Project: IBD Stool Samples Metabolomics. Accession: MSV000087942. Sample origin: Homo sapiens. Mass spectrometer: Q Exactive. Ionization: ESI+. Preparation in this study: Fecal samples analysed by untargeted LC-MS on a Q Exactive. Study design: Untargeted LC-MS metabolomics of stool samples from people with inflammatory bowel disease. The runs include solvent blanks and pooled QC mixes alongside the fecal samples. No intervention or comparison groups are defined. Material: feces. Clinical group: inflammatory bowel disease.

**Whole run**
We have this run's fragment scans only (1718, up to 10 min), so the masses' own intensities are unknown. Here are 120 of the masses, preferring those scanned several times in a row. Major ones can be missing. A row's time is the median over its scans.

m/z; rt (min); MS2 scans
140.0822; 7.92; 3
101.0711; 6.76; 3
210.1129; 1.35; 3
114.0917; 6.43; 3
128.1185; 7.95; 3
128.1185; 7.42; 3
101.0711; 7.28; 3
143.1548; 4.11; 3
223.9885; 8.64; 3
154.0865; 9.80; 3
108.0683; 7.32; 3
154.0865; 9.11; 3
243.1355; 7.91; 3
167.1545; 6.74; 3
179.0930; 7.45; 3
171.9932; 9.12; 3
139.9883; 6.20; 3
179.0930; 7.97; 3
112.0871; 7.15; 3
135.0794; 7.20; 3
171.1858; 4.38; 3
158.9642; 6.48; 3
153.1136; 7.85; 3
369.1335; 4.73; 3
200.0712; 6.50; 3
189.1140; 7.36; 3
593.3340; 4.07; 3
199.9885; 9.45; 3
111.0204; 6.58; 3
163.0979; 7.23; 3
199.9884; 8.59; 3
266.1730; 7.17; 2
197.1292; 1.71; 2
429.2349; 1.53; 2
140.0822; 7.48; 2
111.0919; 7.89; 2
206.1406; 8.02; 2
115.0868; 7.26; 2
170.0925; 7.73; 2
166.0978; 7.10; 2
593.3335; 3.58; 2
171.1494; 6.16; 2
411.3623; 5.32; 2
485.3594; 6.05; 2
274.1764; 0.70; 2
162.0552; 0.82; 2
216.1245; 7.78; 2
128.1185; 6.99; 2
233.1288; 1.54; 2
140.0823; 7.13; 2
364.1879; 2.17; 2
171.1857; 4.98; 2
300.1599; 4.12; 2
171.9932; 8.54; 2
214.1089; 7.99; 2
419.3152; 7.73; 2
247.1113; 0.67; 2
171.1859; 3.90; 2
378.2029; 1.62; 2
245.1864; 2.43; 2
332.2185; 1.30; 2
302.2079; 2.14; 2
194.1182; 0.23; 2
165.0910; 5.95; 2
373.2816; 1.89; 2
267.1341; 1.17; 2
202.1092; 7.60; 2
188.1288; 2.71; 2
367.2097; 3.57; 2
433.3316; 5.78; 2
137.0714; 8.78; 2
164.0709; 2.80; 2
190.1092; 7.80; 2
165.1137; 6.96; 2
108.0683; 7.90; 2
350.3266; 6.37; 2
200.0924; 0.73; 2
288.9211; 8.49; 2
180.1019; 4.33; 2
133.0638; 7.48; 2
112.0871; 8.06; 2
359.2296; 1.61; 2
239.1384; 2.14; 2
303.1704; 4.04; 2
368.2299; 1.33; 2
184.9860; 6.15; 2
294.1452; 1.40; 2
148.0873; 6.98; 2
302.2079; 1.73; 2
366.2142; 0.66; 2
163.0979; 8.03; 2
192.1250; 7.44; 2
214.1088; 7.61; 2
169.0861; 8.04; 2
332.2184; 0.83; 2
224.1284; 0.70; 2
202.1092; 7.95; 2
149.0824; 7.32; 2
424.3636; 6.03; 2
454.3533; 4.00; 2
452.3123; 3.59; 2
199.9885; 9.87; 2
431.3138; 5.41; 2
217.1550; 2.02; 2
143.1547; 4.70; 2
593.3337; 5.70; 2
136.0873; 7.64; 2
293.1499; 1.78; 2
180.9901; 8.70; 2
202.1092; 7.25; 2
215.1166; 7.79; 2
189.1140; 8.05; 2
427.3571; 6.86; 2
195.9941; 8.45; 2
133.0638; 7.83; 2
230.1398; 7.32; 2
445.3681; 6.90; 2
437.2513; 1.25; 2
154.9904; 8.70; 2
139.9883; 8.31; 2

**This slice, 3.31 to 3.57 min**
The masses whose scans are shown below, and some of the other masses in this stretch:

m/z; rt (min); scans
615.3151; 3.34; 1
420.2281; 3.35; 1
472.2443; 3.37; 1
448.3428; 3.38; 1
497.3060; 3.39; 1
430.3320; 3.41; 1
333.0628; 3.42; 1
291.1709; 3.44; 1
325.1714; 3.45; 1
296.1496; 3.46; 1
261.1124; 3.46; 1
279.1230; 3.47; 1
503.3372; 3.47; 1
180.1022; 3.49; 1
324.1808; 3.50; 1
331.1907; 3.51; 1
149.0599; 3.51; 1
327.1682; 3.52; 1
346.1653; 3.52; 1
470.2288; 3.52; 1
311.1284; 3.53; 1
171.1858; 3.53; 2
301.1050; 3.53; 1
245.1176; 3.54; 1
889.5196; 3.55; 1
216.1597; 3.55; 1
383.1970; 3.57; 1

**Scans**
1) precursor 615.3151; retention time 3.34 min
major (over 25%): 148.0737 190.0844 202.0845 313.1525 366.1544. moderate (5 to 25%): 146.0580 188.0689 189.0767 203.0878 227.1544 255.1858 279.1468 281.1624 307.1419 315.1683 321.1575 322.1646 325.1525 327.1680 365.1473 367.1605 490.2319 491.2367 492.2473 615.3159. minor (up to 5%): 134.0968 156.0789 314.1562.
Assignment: Tentatively Urobilinogen, CCC1=C(C)C(Cc2[nH]c(Cc3[nH]c(CC4NC(=O)C(C)=C4CC)c(C)c3CCC(=O)O)c(CCC(=O)O)c2C)NC1=O (C33H44N4O6, [M+Na]+). Estimated probability 0.64. Likely class: Tetrapyrroles and derivatives.
Peak assignments:
615.3159: C33H44N4NaO6+ precursor
492.2473: C26H35N3NaO5+
490.2319: C26H33N3NaO5+
366.1544: C16H22N4O6+•
322.1646: C17H24NO5+
315.1683: C16H24N2NaO3+
313.1525: C16H22N2NaO3+
307.1419: C17H20N2NaO2+
281.1624: C16H22N2NaO+
255.1858: C17H23N2+
227.1544: C15H19N2+
202.0845: C10H13NNaO2+
190.0844: C9H13NNaO2+
188.0689: C9H11NNaO2+
156.0789: C9H11NNa+
148.0737: C7H11NNaO+
146.0580: C7H9NNaO+
134.0968: C9H12N+
Ranked candidates for C33H44N4O6 [M+Na]+:
Urobilinogen, CCC1=C(C)C(Cc2[nH]c(Cc3[nH]c(CC4NC(=O)C(C)=C4CC)c(C)c3CCC(=O)O)c(CCC(=O)O)c2C)NC1=O: 64%
CCC1=C(C)C(Cc2[nH]c(Cc3[nH]c(CC4NC(=O)C(CC)=C4C)c(C)c3CCC(=O)O)c(CCC(=O)O)c2C)NC1=O: 4%
not listed: 32%

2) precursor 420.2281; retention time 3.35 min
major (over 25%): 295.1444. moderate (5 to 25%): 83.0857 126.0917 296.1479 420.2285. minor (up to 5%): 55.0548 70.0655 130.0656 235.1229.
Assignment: Likely formula C25H29N3O3 ([M+H]+, ion C25H30N3O3+). Estimated probability 0.70.
Peak assignments:
420.2285: C25H30N3O3+ precursor
295.1444: C18H19N2O2+
126.0917: C7H12NO+
83.0857: C6H11+

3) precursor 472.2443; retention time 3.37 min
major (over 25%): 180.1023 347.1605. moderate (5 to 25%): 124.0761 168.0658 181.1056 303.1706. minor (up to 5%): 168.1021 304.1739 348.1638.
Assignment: Candidate ion formulas, none certain: C25H34N3O6+, score 0.36. Small ions: 168.0658 C8H10NO3+, 124.0761 C7H10NO+.

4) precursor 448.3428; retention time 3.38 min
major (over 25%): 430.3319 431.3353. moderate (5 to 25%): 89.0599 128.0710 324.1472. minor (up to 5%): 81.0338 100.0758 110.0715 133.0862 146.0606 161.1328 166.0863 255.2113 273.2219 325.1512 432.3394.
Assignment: Composition C27H46NO4+; not identified further. Estimated probability 1.00. Likely class: Steroids and steroid derivatives.
Peak assignments:
430.3319: C27H44NO3+ (loss of H2O)
128.0710: C6H10NO2+

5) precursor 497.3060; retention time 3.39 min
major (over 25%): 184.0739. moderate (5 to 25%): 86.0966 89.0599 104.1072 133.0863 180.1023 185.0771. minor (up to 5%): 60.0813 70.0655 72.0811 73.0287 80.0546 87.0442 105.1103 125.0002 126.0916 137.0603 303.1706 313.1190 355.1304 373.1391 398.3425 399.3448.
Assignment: Small ions: 133.0863 C6H13O3+, 104.1072 C5H14NO+, 89.0599 C4H9O2+, 86.0966 C5H12N+. Often a marker: 104.1072 (choline); isomers are possible.

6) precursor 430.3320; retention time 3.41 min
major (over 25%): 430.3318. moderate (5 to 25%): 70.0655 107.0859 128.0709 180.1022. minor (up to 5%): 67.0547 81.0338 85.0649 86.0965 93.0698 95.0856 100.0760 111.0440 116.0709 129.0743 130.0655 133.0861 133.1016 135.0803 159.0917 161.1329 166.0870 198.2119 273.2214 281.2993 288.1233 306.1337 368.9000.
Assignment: Likely formula C27H43NO3 ([M+H]+, ion C27H44NO3+). Estimated probability 0.82.
Peak assignments:
430.3318: C27H44NO3+ precursor
273.2214: C19H29O+
180.1022: C10H14NO2+
166.0870: C9H12NO2+
161.1329: C12H17+
135.0803: C9H11O+
133.1016: C10H13+
130.0655: C9H8N+
128.0709: C6H10NO2+
116.0709: C5H10NO2+
111.0440: C6H7O2+
107.0859: C8H11+
100.0760: C5H10NO+
95.0856: C7H11+
93.0698: C7H9+
86.0965: C5H12N+
85.0649: C5H9O+
81.0338: C5H5O+
70.0655: C4H8N+
67.0547: C5H7+

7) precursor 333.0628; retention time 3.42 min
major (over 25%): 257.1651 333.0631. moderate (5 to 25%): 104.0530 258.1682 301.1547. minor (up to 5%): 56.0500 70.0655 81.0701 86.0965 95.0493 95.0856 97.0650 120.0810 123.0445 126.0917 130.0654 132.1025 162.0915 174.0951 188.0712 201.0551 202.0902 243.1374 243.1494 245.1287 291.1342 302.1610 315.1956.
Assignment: Ion formula probably C12H14N4NaO4S+. This ion alone may not settle the call.

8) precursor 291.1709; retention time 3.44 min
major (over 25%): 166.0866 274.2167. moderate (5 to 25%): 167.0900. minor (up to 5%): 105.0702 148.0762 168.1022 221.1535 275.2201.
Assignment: Ion formula probably C16H23N2O3+. The call may need more than this one scan. Estimated probability 0.76.
Peak assignments:
168.1022: C9H14NO2+
166.0866: C9H12NO2+
Ranked candidates for C16H22N2O3 [M+H]+:
O=C(O)C(CCc1ccccc1)NC1CCCCNC1=O (in silico): 11%
not listed: 89%

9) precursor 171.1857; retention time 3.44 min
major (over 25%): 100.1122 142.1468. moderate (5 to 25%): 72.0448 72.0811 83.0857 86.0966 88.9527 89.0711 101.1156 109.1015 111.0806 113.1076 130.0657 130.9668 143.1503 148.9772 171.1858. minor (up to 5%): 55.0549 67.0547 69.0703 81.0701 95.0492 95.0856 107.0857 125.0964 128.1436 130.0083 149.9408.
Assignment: Likely formula C10H22N2 ([M+H]+, ion C10H23N2+). Estimated probability 0.87.
Peak assignments:
171.1858: C10H23N2+ precursor
128.1436: C8H18N+ (loss of C2H5N)
113.1076: C6H13N2+ (loss of C4H10)
100.1122: C6H14N+ (loss of C4H9N)
86.0966: C5H12N+ (loss of C5H11N)
83.0857: C6H11+ (loss of C4H12N2)
81.0701: C6H9+
72.0811: C4H10N+ (loss of C6H13N)
67.0547: C5H7+
55.0549: C4H7+
Ranked candidates for C10H22N2 [M+H]+:
N,N,N',N'-tetraethylethene-1,2-diamine, CCN(C=CN(CC)CC)CC: 17%
not listed: 83%

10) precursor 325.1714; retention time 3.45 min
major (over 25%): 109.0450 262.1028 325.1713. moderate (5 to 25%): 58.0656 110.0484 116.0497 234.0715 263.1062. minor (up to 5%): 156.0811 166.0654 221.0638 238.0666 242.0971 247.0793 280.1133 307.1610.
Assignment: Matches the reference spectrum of Citalopram. Formula C20H21FN2O, ion [M+H]+, structure CN(C)CCCC1(c2ccc(F)cc2)OCc2cc(C#N)ccc21. (Benzene and substituted derivatives).
Peak assignments:
325.1713: C20H22FN2O+ precursor
307.1610: C20H20FN2+ (loss of H2O)
280.1133: C18H15FNO+ (loss of C2H7N)
262.1028: C18H13FN+
242.0971: C15H13FNO+ (loss of C5H9N)
238.0666: C15H9FNO+ (loss of C5H13N)
166.0654: C12H8N+
156.0811: C11H10N+
116.0497: C8H6N+
109.0450: C7H6F+ fluorobenzyl
58.0656: C3H8N+ dimethyliminium

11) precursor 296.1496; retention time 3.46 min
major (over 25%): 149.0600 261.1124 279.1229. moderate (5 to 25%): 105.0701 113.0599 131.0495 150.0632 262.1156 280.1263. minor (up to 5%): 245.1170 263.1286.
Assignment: Likely formula C15H18O5 ([M+NH4]+, ion C15H22NO5+). Estimated probability 0.99.
Peak assignments:
279.1229: C15H19O5+ (loss of NH3)
261.1124: C15H17O4+ (loss of H2O + NH3)
149.0600: C9H9O2+
131.0495: C9H7O+
113.0599: C6H9O2+
105.0701: C8H9+
Ranked candidates for C15H18O5 [M+NH4]+:
CC(CC(=O)CC(C)c1ccc(C(=O)O)cc1)C(=O)O (in silico): 12%
not listed: 88%

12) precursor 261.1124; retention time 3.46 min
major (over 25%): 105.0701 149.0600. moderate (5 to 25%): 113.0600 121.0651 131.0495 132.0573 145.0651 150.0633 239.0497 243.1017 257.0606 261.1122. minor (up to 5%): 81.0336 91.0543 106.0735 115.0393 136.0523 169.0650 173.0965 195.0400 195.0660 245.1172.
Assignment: Appears at about the same time as scan 11, and together they fit one molecule, C15H18O5, as [M+NH4]+ there and [M+H-H2O]+ here. The ion is then C15H17O4+.
Peak assignments:
261.1122: C15H17O4+ precursor
243.1017: C15H15O3+ (loss of H2O)
149.0600: C9H9O2+
145.0651: C10H9O+
132.0573: C9H8O+•
131.0495: C9H7O+
121.0651: C8H9O+
113.0600: C6H9O2+
105.0701: C8H9+

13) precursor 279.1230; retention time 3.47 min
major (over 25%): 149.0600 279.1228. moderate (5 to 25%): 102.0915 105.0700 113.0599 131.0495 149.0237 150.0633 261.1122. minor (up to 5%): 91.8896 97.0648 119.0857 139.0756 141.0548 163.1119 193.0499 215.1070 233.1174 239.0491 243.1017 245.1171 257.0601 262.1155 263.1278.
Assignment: Elutes with scan 11, and the two masses fit one molecule, C15H18O5, as [M+NH4]+ there and [M+H]+ here. The ion is then C15H19O5+.
Peak assignments:
279.1228: C15H19O5+ precursor
261.1122: C15H17O4+ (loss of H2O)
149.0600: C9H9O2+
149.0237: C8H5O3+
131.0495: C9H7O+
113.0599: C6H9O2+
105.0700: C8H9+

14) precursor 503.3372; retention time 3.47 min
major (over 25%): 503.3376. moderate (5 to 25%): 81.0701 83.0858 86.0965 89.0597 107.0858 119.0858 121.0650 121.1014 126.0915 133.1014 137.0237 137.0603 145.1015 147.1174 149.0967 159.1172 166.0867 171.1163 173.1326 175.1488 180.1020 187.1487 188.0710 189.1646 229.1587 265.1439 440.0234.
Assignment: Small ions: 173.1326 C13H17+, 159.1172 C12H15+, 149.0967 C10H13O+, 147.1174 C11H15+, 145.1015 C11H13+, 137.0603 C8H9O2+, 133.1014 C10H13+, 126.0915 C7H12NO+, 121.1014 C9H13+, 121.0650 C8H9O+, 119.0858 C9H11+, 107.0858 C8H11+, 89.0597 C4H9O2+, 86.0965 C5H12N+, 83.0858 C6H11+, 81.0701 C6H9+. Often a marker: 89.0597 (polyethylene glycol unit), 86.0965 (leucine or isoleucine immonium); isomers are possible.

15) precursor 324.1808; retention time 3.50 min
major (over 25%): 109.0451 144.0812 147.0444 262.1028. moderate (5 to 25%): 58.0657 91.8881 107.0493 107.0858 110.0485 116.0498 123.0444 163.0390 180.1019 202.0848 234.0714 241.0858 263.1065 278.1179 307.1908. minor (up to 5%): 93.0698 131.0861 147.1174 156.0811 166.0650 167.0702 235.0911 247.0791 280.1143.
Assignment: Ion formula probably C17H26NO5+. Some main peaks are unassigned, so the spectrum may be mixed.

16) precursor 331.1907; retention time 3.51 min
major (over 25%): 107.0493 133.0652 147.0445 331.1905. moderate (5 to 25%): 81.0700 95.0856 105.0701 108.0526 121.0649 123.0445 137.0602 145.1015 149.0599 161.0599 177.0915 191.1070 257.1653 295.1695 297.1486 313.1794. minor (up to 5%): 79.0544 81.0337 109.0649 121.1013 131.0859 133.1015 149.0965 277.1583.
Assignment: Composition C20H27O4+; not identified further. Estimated probability 0.97.
Peak assignments:
331.1905: C20H27O4+ precursor
313.1794: C20H25O3+ (loss of H2O)
297.1486: C19H21O3+
295.1695: C20H23O2+ (loss of 2 H2O)
277.1583: C20H21O+ (loss of 3 H2O)
191.1070: C12H15O2+
177.0915: C11H13O2+
161.0599: C10H9O2+
149.0965: C10H13O+
149.0599: C9H9O2+
147.0445: C9H7O2+
145.1015: C11H13+
137.0602: C8H9O2+
133.1015: C10H13+
133.0652: C9H9O+
131.0859: C10H11+
123.0445: C7H7O2+
121.1013: C9H13+
121.0649: C8H9O+
109.0649: C7H9O+
107.0493: C7H7O+
105.0701: C8H9+
95.0856: C7H11+
81.0700: C6H9+
81.0337: C5H5O+
79.0544: C6H7+

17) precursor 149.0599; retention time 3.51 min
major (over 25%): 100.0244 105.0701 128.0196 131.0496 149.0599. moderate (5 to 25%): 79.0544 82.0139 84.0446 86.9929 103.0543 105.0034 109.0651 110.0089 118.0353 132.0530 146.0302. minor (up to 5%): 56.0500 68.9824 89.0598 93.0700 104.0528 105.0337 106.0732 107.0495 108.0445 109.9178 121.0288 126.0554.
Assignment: Likely formula C9H8O2 ([M+H]+, ion C9H9O2+). Some main peaks are unassigned, so the spectrum may be mixed.

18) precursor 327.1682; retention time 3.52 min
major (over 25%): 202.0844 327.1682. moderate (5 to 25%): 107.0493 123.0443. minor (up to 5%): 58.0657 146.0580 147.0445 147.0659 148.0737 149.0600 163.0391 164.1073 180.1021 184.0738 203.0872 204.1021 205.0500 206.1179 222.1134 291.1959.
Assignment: Likely formula C17H24N2O3 ([M+Na]+, ion C17H24N2NaO3+). This scan alone may not settle the call. Estimated probability 0.74.
Peak assignments:
327.1682: C17H24N2NaO3+ precursor
204.1021: C12H14NO2+
202.0844: C10H13NNaO2+
163.0391: C9H7O3+
149.0600: C9H9O2+
147.0445: C9H7O2+
123.0443: C7H7O2+
107.0493: C7H7O+
58.0657: C3H8N+

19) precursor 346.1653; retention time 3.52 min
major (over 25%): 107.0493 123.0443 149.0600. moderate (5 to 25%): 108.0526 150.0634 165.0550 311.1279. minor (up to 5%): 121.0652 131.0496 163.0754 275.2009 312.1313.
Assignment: Likely formula C19H20O5 ([M+NH4]+, ion C19H24NO5+). Estimated probability 0.95. Likely class: Diarylheptanoids.
Peak assignments:
311.1279: C19H19O4+ (loss of H2O + NH3)
165.0550: C9H9O3+
163.0754: C10H11O2+
149.0600: C9H9O2+
123.0443: C7H7O2+
107.0493: C7H7O+

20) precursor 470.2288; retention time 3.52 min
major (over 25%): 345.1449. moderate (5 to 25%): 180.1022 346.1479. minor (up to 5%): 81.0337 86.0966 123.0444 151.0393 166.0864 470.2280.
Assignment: Ion formula probably C25H32N3O6+. This ion alone may not settle the call. Estimated probability 0.67.
Peak assignments:
470.2280: C25H32N3O6+ precursor
345.1449: C18H21N2O5+
180.1022: C10H14NO2+

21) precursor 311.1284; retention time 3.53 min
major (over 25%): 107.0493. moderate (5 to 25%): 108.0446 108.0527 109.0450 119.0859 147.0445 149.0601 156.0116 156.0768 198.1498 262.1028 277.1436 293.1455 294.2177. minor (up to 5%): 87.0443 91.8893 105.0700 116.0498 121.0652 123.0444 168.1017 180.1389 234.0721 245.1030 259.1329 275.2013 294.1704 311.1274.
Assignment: Likely formula C19H18O4 ([M+H]+, ion C19H19O4+). This scan alone may not settle the call. Estimated probability 0.77.
Peak assignments:
311.1274: C19H19O4+ precursor
149.0601: C9H9O2+
147.0445: C9H7O2+
119.0859: C9H11+
107.0493: C7H7O+
87.0443: C4H7O2+

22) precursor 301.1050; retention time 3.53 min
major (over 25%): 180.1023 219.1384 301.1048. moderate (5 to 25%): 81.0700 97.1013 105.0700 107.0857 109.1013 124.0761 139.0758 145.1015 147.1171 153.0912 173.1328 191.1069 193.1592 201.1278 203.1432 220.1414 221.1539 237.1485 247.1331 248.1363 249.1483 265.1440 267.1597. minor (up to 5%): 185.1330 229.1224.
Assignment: Elutes with scan 11, and the two masses fit one molecule, C15H18O5, as [M+NH4]+ there and [M+Na]+ here. That would make the ion C15H18NaO5+.

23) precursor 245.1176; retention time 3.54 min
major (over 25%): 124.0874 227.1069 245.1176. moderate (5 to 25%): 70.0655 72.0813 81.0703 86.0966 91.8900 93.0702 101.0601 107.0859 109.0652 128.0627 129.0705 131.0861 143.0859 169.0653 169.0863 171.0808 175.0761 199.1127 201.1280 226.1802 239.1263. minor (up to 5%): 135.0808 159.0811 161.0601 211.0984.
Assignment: Neutral losses: H2O to 227.1069, CO2 to 201.1280, CH2O2 to 199.1127. Small ions: 143.0859 C11H11+, 135.0808 C9H11O+, 131.0861 C10H11+, 129.0705 C10H9+, 124.0874 C6H10N3+, 109.0652 C7H9O+, 107.0859 C8H11+, 101.0601 C5H9O2+, 93.0702 C7H9+, 86.0966 C5H12N+, 81.0703 C6H9+, 72.0813 C4H10N+, 70.0655 C4H8N+. Often a marker: 86.0966 (leucine or isoleucine immonium), 70.0655 (proline immonium); isomers are possible.

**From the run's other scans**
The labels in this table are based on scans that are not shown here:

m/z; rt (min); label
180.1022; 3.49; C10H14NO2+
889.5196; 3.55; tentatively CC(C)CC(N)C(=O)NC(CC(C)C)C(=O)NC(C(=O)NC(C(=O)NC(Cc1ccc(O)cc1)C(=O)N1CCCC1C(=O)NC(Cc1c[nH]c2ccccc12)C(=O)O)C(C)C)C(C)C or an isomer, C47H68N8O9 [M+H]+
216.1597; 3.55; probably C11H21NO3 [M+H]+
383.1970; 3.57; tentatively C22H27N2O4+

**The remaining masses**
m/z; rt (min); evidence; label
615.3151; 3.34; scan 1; tentatively Urobilinogen, C33H44N4O6 [M+Na]+
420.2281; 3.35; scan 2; probably C25H29N3O3 [M+H]+
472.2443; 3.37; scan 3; no label
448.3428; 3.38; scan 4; C27H46NO4+
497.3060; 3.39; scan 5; no label
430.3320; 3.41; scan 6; probably C27H43NO3 [M+H]+
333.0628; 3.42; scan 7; tentatively C12H14N4NaO4S+
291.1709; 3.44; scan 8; tentatively C16H23N2O3+
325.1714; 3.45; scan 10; putatively Citalopram, C20H21FN2O [M+H]+
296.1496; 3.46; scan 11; probably C15H18O5 [M+NH4]+
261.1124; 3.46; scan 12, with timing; probably [M+H-H2O]+ of the molecule that gives 296.1496 (C15H18O5)
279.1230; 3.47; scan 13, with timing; probably [M+H]+ of the molecule that gives 296.1496 (C15H18O5)
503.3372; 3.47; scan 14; no label
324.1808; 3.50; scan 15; tentatively C17H26NO5+ (the spectrum may be mixed)
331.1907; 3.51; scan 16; C20H27O4+
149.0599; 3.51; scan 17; probably C9H8O2 [M+H]+ (the spectrum may be mixed)
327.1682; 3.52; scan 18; probably C17H24N2O3 [M+Na]+
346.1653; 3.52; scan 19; probably C19H20O5 [M+NH4]+
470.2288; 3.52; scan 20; tentatively C25H32N3O6+
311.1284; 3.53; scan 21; probably C19H18O4 [M+H]+
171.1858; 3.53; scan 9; probably C10H22N2 [M+H]+
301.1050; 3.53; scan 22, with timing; probably [M+Na]+ of the molecule that gives 296.1496 (C15H18O5)
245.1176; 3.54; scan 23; no label

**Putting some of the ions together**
- At 3.46 min, 4 masses probably come from one molecule, C15H18O5: 296.1496 [M+NH4]+, 279.1230 [M+H]+, 301.1050 [M+Na]+ and 261.1124 [M+H-H2O]+.